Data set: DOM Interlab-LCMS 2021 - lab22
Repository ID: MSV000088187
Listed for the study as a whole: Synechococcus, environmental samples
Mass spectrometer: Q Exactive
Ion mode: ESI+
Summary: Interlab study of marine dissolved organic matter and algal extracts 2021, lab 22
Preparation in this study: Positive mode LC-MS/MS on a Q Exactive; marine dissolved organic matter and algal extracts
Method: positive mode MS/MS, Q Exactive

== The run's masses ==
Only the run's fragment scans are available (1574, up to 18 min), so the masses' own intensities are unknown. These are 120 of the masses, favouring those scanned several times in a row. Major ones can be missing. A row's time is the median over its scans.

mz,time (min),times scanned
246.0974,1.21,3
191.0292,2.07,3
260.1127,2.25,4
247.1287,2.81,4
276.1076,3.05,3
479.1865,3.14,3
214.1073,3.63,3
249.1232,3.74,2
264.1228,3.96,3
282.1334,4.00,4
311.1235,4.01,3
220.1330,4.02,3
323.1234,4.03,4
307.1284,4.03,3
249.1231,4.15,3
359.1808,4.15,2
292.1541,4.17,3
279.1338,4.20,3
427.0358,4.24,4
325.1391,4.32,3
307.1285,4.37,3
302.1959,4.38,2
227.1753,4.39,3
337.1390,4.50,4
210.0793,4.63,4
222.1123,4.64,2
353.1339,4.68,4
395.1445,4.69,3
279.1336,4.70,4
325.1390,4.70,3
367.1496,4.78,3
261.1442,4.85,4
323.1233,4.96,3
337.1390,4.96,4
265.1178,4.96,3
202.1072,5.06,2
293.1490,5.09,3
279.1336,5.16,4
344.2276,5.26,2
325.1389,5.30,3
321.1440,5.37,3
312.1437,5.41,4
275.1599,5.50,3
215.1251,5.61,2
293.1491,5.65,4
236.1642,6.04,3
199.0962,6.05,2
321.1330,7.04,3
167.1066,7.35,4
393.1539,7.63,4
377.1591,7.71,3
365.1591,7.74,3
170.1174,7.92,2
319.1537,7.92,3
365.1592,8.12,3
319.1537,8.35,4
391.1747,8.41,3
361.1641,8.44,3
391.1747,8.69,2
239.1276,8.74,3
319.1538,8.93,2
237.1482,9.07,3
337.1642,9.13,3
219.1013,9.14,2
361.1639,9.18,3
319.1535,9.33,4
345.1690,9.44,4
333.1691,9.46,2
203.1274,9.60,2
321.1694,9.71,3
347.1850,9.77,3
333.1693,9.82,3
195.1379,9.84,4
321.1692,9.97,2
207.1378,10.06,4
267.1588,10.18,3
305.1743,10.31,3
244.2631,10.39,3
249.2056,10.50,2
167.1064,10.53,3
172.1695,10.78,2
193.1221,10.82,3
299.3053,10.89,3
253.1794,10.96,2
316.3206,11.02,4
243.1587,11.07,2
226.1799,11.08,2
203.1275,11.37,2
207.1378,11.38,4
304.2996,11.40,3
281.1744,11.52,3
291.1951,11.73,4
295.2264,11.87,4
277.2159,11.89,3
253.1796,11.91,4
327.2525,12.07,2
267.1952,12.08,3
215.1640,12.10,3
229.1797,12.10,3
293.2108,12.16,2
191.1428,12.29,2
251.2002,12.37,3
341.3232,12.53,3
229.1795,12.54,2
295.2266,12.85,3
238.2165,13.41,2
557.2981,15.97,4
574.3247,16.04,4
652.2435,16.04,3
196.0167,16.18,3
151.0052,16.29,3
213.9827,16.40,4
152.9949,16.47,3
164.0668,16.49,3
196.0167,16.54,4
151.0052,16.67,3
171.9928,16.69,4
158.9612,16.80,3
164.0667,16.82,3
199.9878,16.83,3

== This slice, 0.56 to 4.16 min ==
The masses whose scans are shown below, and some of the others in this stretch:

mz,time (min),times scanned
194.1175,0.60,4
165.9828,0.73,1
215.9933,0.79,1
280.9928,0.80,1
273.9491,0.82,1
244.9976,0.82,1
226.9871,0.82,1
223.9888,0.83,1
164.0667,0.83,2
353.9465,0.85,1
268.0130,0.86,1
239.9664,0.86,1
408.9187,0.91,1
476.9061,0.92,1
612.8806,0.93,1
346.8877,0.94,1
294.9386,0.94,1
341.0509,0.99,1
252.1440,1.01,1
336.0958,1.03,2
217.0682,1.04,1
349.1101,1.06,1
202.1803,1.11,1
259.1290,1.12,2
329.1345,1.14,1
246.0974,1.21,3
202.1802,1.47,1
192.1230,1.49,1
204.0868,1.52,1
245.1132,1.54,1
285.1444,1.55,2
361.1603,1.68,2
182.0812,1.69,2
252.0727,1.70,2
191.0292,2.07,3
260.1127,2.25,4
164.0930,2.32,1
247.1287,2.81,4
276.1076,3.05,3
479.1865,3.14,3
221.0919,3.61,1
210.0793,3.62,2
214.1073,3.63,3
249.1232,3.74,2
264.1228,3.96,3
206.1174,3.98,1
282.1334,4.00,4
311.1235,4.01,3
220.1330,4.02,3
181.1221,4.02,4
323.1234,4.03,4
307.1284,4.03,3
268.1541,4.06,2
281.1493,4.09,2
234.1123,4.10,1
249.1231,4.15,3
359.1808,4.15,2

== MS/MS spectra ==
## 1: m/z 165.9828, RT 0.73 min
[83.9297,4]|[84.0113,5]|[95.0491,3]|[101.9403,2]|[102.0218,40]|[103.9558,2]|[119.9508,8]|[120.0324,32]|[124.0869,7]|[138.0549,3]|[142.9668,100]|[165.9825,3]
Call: Reads as inorganic or metal-containing ion. A better scan would help confirm this.

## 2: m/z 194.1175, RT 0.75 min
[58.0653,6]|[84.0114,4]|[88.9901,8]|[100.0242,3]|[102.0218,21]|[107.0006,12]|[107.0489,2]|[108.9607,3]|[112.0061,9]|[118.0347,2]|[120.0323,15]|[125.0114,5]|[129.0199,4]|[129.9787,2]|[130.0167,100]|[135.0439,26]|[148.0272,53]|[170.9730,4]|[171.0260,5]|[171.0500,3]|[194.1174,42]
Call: Ion formula probably C11H16NO2+. Some main peaks are unassigned, so the spectrum may be mixed.

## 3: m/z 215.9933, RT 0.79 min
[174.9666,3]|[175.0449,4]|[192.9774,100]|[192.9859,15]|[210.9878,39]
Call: Reads as inorganic or metal-containing ion.

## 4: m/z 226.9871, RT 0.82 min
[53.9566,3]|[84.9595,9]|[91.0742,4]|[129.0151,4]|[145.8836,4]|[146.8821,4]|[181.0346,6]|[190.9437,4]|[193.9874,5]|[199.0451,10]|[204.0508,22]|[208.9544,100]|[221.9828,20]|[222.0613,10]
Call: Reads as inorganic or metal-containing ion.

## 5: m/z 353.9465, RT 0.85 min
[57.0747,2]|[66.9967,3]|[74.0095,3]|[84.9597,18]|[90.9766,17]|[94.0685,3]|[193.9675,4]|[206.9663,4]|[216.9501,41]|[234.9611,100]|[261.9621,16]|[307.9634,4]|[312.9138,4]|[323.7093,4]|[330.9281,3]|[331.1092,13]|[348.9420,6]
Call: Reads as inorganic or metal-containing ion.

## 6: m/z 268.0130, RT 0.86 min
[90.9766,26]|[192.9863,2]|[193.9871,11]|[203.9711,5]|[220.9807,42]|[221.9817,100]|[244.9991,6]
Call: Reads as inorganic or metal-containing ion.

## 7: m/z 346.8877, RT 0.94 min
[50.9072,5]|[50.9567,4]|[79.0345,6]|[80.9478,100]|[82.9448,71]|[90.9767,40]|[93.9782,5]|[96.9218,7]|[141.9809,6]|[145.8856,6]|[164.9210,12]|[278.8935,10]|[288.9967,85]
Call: Reads as inorganic or metal-containing ion.

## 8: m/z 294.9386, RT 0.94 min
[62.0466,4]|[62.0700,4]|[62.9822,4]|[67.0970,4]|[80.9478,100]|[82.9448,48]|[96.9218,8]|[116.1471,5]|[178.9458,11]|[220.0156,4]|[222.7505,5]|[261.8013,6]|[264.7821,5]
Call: Reads as salt cluster ion.

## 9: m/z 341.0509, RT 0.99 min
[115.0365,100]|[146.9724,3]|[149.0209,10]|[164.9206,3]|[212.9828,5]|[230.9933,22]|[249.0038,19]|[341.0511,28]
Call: Likely O=S(=O)(O)CC1OC(OCC(O)CO)C(O)C(O)C1O or a close isomer (C9H18O10S, [M+Na]+).
Peak assignments: 341.0511 = precursor; 249.0038 = C6H10NaO7S+ loss of C3H8O3; 115.0365 = C3H8NaO3+

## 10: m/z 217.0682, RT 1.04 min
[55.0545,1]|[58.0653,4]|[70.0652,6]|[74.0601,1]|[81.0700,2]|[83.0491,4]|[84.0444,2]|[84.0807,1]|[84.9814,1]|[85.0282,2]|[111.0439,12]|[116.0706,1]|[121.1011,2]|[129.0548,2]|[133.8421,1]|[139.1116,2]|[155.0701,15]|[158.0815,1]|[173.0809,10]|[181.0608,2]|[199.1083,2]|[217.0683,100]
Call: Small ions: 84.0444 C4H6NO+, 74.0601 C3H8NO+, 70.0652 C4H8N+, 58.0653 C3H8N+, 55.0545 C4H7+.

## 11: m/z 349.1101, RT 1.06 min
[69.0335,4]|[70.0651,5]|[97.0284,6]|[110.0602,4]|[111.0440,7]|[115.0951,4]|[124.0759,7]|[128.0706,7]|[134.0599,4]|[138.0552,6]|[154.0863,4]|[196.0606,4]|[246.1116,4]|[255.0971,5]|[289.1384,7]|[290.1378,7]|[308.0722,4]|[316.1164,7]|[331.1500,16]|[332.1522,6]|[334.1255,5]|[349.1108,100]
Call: Small ions: 154.0863 C8H12NO2+, 138.0552 C7H8NO2+, 128.0706 C6H10NO2+, 124.0759 C7H10NO+, 111.0440 C6H7O2+, 110.0602 C6H8NO+, 97.0284 C5H5O2+, 70.0651 C4H8N+, 69.0335 C4H5O+.

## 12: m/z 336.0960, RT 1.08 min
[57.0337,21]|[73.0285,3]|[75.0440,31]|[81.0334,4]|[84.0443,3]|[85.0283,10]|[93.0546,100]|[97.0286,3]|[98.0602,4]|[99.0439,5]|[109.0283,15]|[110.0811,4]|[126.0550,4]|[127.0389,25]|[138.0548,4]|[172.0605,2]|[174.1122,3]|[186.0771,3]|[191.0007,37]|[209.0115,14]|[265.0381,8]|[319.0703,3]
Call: Comes out with scan 9, and the two masses fit one molecule, C9H18O10S, as [M+Na]+ there and [M+NH4]+ here. Tentatively O=S(=O)(O)CC1OC(OCC(O)CO)C(O)C(O)C1O or a related isomer (C9H18O10S, [M+NH4]+). Likely class: Glycerolipids.
Peak assignments: 265.0381 = C9H13O7S+; 209.0115 = C6H9O6S+; 191.0007 = C6H7O5S+; 127.0389 = C6H7O3+; 109.0283 = C6H5O2+; 99.0439 = C5H7O2+; 93.0546 = C3H9O3+; 85.0283 = C4H5O2+; 75.0440 = C3H7O2+; 57.0337 = C3H5O+

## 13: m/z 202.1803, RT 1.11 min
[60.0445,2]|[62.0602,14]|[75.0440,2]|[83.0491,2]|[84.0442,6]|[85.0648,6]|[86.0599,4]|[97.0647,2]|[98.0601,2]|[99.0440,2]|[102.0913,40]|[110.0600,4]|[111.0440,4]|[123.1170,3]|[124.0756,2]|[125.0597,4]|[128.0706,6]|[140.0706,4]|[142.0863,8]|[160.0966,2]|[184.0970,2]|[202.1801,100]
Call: Ion C11H24NO2+, likely [M+H]+ of C11H23NO2; structure open.
Peak assignments: 202.1801 = precursor; 123.1170 = C9H15+; 102.0913 = C5H12NO+; 99.0440 = C5H7O2+; 98.0601 = C5H8NO+; 97.0647 = C6H9O+; 86.0599 = C4H8NO+; 85.0648 = C5H9O+; 84.0442 = C4H6NO+; 62.0602 = C2H8NO+; 60.0445 = C2H6NO+
Structure candidates for C11H23NO2 [M+H]+, most likely first: 4-Hydroxy-1-(2-hydroxyethyl)-2,2,6,6-tetramethylpiperidine, CC1(C)CC(O)CC(C)(C)N1CCO (43%); none of these (57%)

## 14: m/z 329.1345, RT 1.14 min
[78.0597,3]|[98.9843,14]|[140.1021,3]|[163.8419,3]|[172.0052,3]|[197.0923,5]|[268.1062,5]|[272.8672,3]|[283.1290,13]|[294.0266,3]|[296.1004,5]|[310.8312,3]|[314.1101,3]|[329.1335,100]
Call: Neutral losses: CH2O2 to 283.1290, C5H8O4 to 197.0923.

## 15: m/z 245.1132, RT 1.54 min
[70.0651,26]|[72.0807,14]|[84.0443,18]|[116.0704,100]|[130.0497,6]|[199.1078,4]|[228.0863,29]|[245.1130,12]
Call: Tentatively gamma-Glutamylproline, NC(CCC(=O)N1CCCC1C(=O)O)C(=O)O (C10H16N2O5, [M+H]+). Likely class: Carboxylic acids and derivatives.
Peak assignments: 245.1130 = precursor; 228.0863 = C10H14NO5+ loss of NH3; 130.0497 = C5H8NO3+; 116.0704 = C5H10NO2+; 84.0443 = C4H6NO+; 72.0807 = C4H10N+; 70.0651 = C4H8N+
Structure candidates for C10H16N2O5 [M+H]+, most likely first: gamma-Glutamylproline, NC(CCC(=O)N1CCCC1C(=O)O)C(=O)O (62%); Glu-Pro, NC(CCC(=O)O)C(=O)N1CCCC1C(=O)O (4%); none of these (34%)

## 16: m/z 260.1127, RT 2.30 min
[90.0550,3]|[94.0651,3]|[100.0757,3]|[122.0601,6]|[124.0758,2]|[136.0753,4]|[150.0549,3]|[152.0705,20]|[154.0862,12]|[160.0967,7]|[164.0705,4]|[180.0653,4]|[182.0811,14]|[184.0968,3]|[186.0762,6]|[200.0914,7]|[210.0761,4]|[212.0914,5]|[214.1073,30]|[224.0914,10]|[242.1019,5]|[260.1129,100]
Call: Ion C11H18NO6+, likely [M+H]+ of C11H17NO6; structure open.
Peak assignments: 260.1129 = precursor; 242.1019 = C11H16NO5+ loss of H2O; 224.0914 = C11H14NO4+ loss of 2 H2O; 214.1073 = C10H16NO4+ loss of CH2O2; 212.0914 = C10H14NO4+ loss of CH4O2; 210.0761 = C10H12NO4+; 200.0914 = C9H14NO4+ loss of C2H4O2; 186.0762 = C8H12NO4+ loss of C3H6O2; 184.0968 = C9H14NO3+ loss of C2H4O3; 182.0811 = C9H12NO3+ loss of C2H6O3; 180.0653 = C9H10NO3+; 164.0705 = C9H10NO2+; 160.0967 = C7H14NO3+; 154.0862 = C8H12NO2+; 152.0705 = C8H10NO2+; 150.0549 = C8H8NO2+; 136.0753 = C8H10NO+; 124.0758 = C7H10NO+; 122.0601 = C7H8NO+; 100.0757 = C5H10NO+; 94.0651 = C6H8N+; 90.0550 = C3H8NO2+

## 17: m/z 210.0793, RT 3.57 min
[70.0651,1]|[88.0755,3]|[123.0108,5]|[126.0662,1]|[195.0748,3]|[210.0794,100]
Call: C7H15NO4S, seen as [M+H]+; assigned to 3[N-Morpholino]propane sulfonic acid, O=S(=O)(O)CCCN1CCOCC1. Likely class: Oxazinanes.
Peak assignments: 210.0794 = precursor; 123.0108 = C3H7O3S+ loss of C4H9NO; 88.0755 = C4H10NO+; 70.0651 = C4H8N+
Structure candidates for C7H15NO4S [M+H]+, most likely first: 3[N-Morpholino]propane sulfonic acid, O=S(=O)(O)CCCN1CCOCC1 (91%); none of these (9%)

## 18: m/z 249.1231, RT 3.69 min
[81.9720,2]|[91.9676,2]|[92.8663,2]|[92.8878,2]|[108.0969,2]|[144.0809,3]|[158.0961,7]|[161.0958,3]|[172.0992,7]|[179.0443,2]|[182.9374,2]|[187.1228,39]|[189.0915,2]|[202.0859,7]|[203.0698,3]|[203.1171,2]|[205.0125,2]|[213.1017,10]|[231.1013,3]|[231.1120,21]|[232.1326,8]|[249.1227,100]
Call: Ion C13H17N2O3+, likely [M+H]+ of C13H16N2O3; structure open.
Peak assignments: 249.1227 = precursor; 231.1120 = C13H15N2O2+ loss of H2O; 213.1017 = C13H13N2O+ loss of 2 H2O; 203.1171 = C12H15N2O+ loss of CH2O2; 203.0698 = C12H11O3+ loss of CH6N2; 202.0859 = C12H12NO2+ loss of CH5NO; 189.0915 = C12H13O2+ loss of CH4N2O; 187.1228 = C12H15N2+ loss of CH2O3; 179.0443 = C8H7N2O3+ loss of C5H10; 172.0992 = C11H12N2+•; 161.0958 = C11H13O+ loss of C2H4N2O2; 158.0961 = C11H12N+ loss of C2H5NO3; 144.0809 = C10H10N+

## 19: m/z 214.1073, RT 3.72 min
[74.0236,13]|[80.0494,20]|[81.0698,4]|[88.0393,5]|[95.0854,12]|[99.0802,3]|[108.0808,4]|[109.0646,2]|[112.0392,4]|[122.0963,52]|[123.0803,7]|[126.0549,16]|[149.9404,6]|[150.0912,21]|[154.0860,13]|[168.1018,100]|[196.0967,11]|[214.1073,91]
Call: Putatively kainic acid (C10H15NO4, [M+H]+): C=C(C)C1CNC(C(=O)O)C1CC(=O)O.
Peak assignments: 214.1073 = precursor; 196.0967 = C10H14NO3+ loss of H2O; 168.1018 = C9H14NO2+ loss of CH2O2; 154.0860 = C8H12NO2+ loss of C2H4O2; 150.0912 = C9H12NO+ loss of CH2O2 + H2O; 126.0549 = C6H8NO2+ loss of C4H8O2; 123.0803 = C8H11O+ loss of C2H5NO3; 122.0963 = C8H12N+ loss of C2H4O4; 112.0392 = C5H6NO2+; 109.0646 = C7H9O+; 108.0808 = C7H10N+; 99.0802 = C6H11O+; 95.0854 = C7H11+; 88.0393 = C3H6NO2+; 81.0698 = C6H9+; 80.0494 = C5H6N+; 74.0236 = C2H4NO2+

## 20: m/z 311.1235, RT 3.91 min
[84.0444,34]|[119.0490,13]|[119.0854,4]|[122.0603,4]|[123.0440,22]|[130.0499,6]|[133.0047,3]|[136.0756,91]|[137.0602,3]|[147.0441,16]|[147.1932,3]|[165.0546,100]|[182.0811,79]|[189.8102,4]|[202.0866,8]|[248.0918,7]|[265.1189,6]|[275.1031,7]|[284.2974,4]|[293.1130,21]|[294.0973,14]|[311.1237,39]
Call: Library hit: Glutamyltyrosine; C14H18N2O6; [M+H]+; NC(CCC(O)=NC(Cc1ccc(O)cc1)C(=O)O)C(=O)O.
Peak assignments: 311.1237 = precursor; 294.0973 = C14H16NO6+ loss of NH3; 248.0918 = C13H14NO4+ loss of CH5NO2; 202.0866 = C12H12NO2+; 182.0811 = C9H12NO3+; 165.0546 = C9H9O3+; 147.0441 = C9H7O2+; 136.0756 = C8H10NO+ tyrosine immonium; 130.0499 = C5H8NO3+; 123.0440 = C7H7O2+; 119.0490 = C8H7O+; 84.0444 = C4H6NO+

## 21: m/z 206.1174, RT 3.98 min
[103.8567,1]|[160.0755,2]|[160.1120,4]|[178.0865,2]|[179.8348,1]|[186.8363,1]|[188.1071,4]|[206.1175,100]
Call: Ion C12H16NO2+, likely [M+H]+ of C12H15NO2; structure open.
Peak assignments: 206.1175 = precursor; 188.1071 = C12H14NO+ loss of H2O; 178.0865 = C10H12NO2+ loss of C2H4; 160.1120 = C11H14N+ loss of CH2O2; 160.0755 = C10H10NO+ loss of C2H6O
Structure candidates for C12H15NO2 [M+H]+, most likely first: Normeperidinicacid, O=C(O)C1(c2ccccc2)CCNCC1 (11%); none of these (89%)

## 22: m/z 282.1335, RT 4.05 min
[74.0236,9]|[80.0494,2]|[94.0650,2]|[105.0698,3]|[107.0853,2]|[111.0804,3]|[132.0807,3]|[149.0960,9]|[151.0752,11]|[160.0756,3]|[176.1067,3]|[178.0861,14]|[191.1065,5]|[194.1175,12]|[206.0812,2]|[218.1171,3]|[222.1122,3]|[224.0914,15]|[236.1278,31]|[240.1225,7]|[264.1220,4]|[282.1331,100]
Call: Ion C14H20NO5+, likely [M+H]+ of C14H19NO5; structure open. Likely class: Carboxylic acids and derivatives.
Peak assignments: 282.1331 = precursor; 264.1220 = C14H18NO4+ loss of H2O; 240.1225 = C12H18NO4+ loss of C2H2O; 236.1278 = C13H18NO3+ loss of CH2O2; 224.0914 = C11H14NO4+ loss of C3H6O; 222.1122 = C12H16NO3+ loss of C2H4O2; 218.1171 = C13H16NO2+ loss of CH2O2 + H2O; 206.0812 = C11H12NO3+ loss of C3H8O2; 194.1175 = C11H16NO2+ loss of C3H4O3; 191.1065 = C12H15O2+ loss of C2H5NO3; 178.0861 = C10H12NO2+; 176.1067 = C11H14NO+; 160.0756 = C10H10NO+; 151.0752 = C9H11O2+; 149.0960 = C10H13O+; 132.0807 = C9H10N+; 111.0804 = C7H11O+; 107.0853 = C8H11+; 105.0698 = C8H9+; 94.0650 = C6H8N+; 80.0494 = C5H6N+; 74.0236 = C2H4NO2+
Structure candidates for C14H19NO5 [M+H]+, most likely first: CC(=O)C=CC=C(C)C1CNC(C(=O)O)C1CC(=O)O (in silico) (22%); none of these (78%)

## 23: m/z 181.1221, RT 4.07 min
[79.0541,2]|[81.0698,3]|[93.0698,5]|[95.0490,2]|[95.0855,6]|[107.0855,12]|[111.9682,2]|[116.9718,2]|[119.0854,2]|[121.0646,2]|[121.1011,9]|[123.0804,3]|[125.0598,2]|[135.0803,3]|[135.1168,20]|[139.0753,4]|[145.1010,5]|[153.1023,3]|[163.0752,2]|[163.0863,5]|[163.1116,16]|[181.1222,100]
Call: Level 2: Dihydroactinidiolide | C11H16O2 | [M+H]+ | CC1(C)CCCC2(C)OC(=O)C=C12.
Peak assignments: 181.1222 = precursor; 163.1116 = C11H15O+ loss of H2O; 145.1010 = C11H13+ loss of 2 H2O; 139.0753 = C8H11O2+ loss of C3H6; 135.1168 = C10H15+ loss of CH2O2; 125.0598 = C7H9O2+ loss of C4H8; 123.0804 = C8H11O+ loss of C3H6O; 121.1011 = C9H13+ loss of C2H4O2; 121.0646 = C8H9O+ loss of C3H8O; 119.0854 = C9H11+ loss of C2H6O2; 107.0855 = C8H11+ loss of C3H6O2; 95.0855 = C7H11+ loss of C4H6O2; 93.0698 = C7H9+ loss of C4H8O2; 81.0698 = C6H9+; 79.0541 = C6H7+

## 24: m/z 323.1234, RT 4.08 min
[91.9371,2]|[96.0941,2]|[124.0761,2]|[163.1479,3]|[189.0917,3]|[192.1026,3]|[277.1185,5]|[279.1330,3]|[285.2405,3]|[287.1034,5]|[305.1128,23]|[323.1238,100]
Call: Ion formula C15H19N2O6+; adduct and structure open.
Peak assignments: 323.1238 = precursor; 305.1128 = C15H17N2O5+ loss of H2O; 287.1034 = C15H15N2O4+ loss of 2 H2O; 279.1330 = C14H19N2O4+ loss of CO2; 277.1185 = C14H17N2O4+ loss of CH2O2; 192.1026 = C11H14NO2+; 189.0917 = C12H13O2+; 163.1479 = C12H19+; 124.0761 = C7H10NO+
Structure candidates for C15H18N2O6 [M+H]+, most likely first: O=C(O)C1=NC(C(=O)O)CC(C=CN2CCCCC2C(=O)O)=C1 (in silico) (19%); Dietziamide B, CC=C1NC(=O)C(C(C2=C(O)C(=CC)NC2=O)C(O)CO)=C1O (4%); none of these (77%)

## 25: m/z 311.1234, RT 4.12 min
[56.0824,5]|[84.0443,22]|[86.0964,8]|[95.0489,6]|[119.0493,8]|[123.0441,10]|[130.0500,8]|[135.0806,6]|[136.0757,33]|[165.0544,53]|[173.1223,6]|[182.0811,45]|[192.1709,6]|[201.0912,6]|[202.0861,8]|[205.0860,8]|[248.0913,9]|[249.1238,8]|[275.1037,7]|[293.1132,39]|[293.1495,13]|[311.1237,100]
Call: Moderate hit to Glutamyltyrosine, C(=O)(O)C(Cc1ccc(O)cc1)N=C(O)CCC(N)C(=O)O; C14H18N2O6 as [M+H]+. The formula is firmer than the structure.
Peak assignments: 311.1237 = precursor; 248.0913 = C13H14NO4+ loss of CH5NO2; 202.0861 = C12H12NO2+; 182.0811 = C9H12NO3+; 165.0544 = C9H9O3+; 136.0757 = C8H10NO+; 130.0500 = C5H8NO3+; 123.0441 = C7H7O2+; 119.0493 = C8H7O+; 84.0443 = C4H6NO+

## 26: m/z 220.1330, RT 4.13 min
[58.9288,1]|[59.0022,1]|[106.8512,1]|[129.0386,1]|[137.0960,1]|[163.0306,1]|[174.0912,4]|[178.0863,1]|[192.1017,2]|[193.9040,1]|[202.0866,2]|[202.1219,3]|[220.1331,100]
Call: Ion formula C13H18NO2+; adduct and structure open.
Peak assignments: 220.1331 = precursor; 202.1219 = C13H16NO+ loss of H2O; 192.1017 = C11H14NO2+ loss of C2H4; 178.0863 = C10H12NO2+ loss of C3H6; 174.0912 = C11H12NO+ loss of C2H6O; 137.0960 = C9H13O+ loss of C4H5NO

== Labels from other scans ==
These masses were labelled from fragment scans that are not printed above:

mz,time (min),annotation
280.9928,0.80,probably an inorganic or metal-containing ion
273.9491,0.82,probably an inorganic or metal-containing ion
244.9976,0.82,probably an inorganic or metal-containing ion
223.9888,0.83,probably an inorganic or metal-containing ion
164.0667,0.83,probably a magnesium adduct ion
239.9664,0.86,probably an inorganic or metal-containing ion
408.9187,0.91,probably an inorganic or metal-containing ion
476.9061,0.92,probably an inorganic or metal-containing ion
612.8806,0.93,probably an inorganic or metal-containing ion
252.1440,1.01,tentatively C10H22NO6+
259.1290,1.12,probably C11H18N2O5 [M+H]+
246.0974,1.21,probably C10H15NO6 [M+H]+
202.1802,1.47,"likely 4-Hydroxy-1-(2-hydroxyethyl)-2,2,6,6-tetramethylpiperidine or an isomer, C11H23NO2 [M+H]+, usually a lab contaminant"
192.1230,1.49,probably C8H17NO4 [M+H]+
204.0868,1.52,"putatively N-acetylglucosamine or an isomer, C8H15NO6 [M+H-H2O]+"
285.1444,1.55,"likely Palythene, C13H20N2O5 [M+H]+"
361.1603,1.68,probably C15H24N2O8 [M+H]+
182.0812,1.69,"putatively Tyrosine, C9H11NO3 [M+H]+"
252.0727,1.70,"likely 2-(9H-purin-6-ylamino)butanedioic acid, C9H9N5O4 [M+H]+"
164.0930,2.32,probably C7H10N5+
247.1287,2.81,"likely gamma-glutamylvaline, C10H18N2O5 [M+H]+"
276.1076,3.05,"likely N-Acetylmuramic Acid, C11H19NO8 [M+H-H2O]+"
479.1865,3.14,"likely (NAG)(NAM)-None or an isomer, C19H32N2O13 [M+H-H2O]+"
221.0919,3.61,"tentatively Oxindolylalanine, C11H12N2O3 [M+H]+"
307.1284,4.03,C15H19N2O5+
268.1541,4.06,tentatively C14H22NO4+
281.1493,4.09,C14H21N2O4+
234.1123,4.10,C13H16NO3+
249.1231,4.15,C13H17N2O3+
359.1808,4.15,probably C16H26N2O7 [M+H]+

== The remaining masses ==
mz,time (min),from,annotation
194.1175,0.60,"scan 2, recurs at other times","tentatively C11H16NO2+ (the spectrum may be mixed) (perhaps background, or a peak's tail)"
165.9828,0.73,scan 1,probably an inorganic or metal-containing ion
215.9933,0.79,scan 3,probably an inorganic or metal-containing ion
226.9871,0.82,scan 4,probably an inorganic or metal-containing ion
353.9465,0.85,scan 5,probably an inorganic or metal-containing ion
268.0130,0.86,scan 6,probably an inorganic or metal-containing ion
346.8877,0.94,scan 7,probably an inorganic or metal-containing ion
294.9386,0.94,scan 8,probably a salt cluster ion
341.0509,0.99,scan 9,"likely O=S(=O)(O)CC1OC(OCC(O)CO)C(O)C(O)C1O or an isomer, C9H18O10S [M+Na]+"
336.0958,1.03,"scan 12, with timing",probably [M+NH4]+ of the molecule that gives 341.0509 (likely O=S(=O)(O)CC1OC(OCC(O)CO)C(O)C(O)C1O or an isomer)
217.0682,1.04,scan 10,not assigned
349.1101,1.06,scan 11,not assigned
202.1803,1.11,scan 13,probably C11H23NO2 [M+H]+
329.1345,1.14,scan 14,not assigned
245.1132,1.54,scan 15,"tentatively gamma-Glutamylproline, C10H16N2O5 [M+H]+"
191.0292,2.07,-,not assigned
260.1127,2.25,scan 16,probably C11H17NO6 [M+H]+
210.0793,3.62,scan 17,"3[N-Morpholino]propane sulfonic acid, C7H15NO4S [M+H]+, usually a lab contaminant"
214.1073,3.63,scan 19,"putatively kainic acid, C10H15NO4 [M+H]+"
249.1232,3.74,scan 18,probably C13H16N2O3 [M+H]+
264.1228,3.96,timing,probably [M+H-H2O]+ of the molecule that gives 282.1334 (C14H19NO5)
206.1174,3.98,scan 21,probably C12H15NO2 [M+H]+
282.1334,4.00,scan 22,probably C14H19NO5 [M+H]+
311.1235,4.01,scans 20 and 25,"putatively Glutamyltyrosine, C14H18N2O6 [M+H]+"
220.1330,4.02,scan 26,C13H18NO2+
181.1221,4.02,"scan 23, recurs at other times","putatively Dihydroactinidiolide, C11H16O2 [M+H]+ (perhaps background, or a peak's tail)"
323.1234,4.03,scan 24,C15H19N2O6+

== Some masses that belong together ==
- At 0.99 min, 2 masses probably come from one molecule, likely O=S(=O)(O)CC1OC(OCC(O)CO)C(O)C(O)C1O or an isomer (C9H18O10S): 341.0509 [M+Na]+ and 336.0958 [M+NH4]+.
- At 4.00 min, 2 masses probably come from one molecule, C14H19NO5: 282.1334 [M+H]+ and 264.1228 [M+H-H2O]+.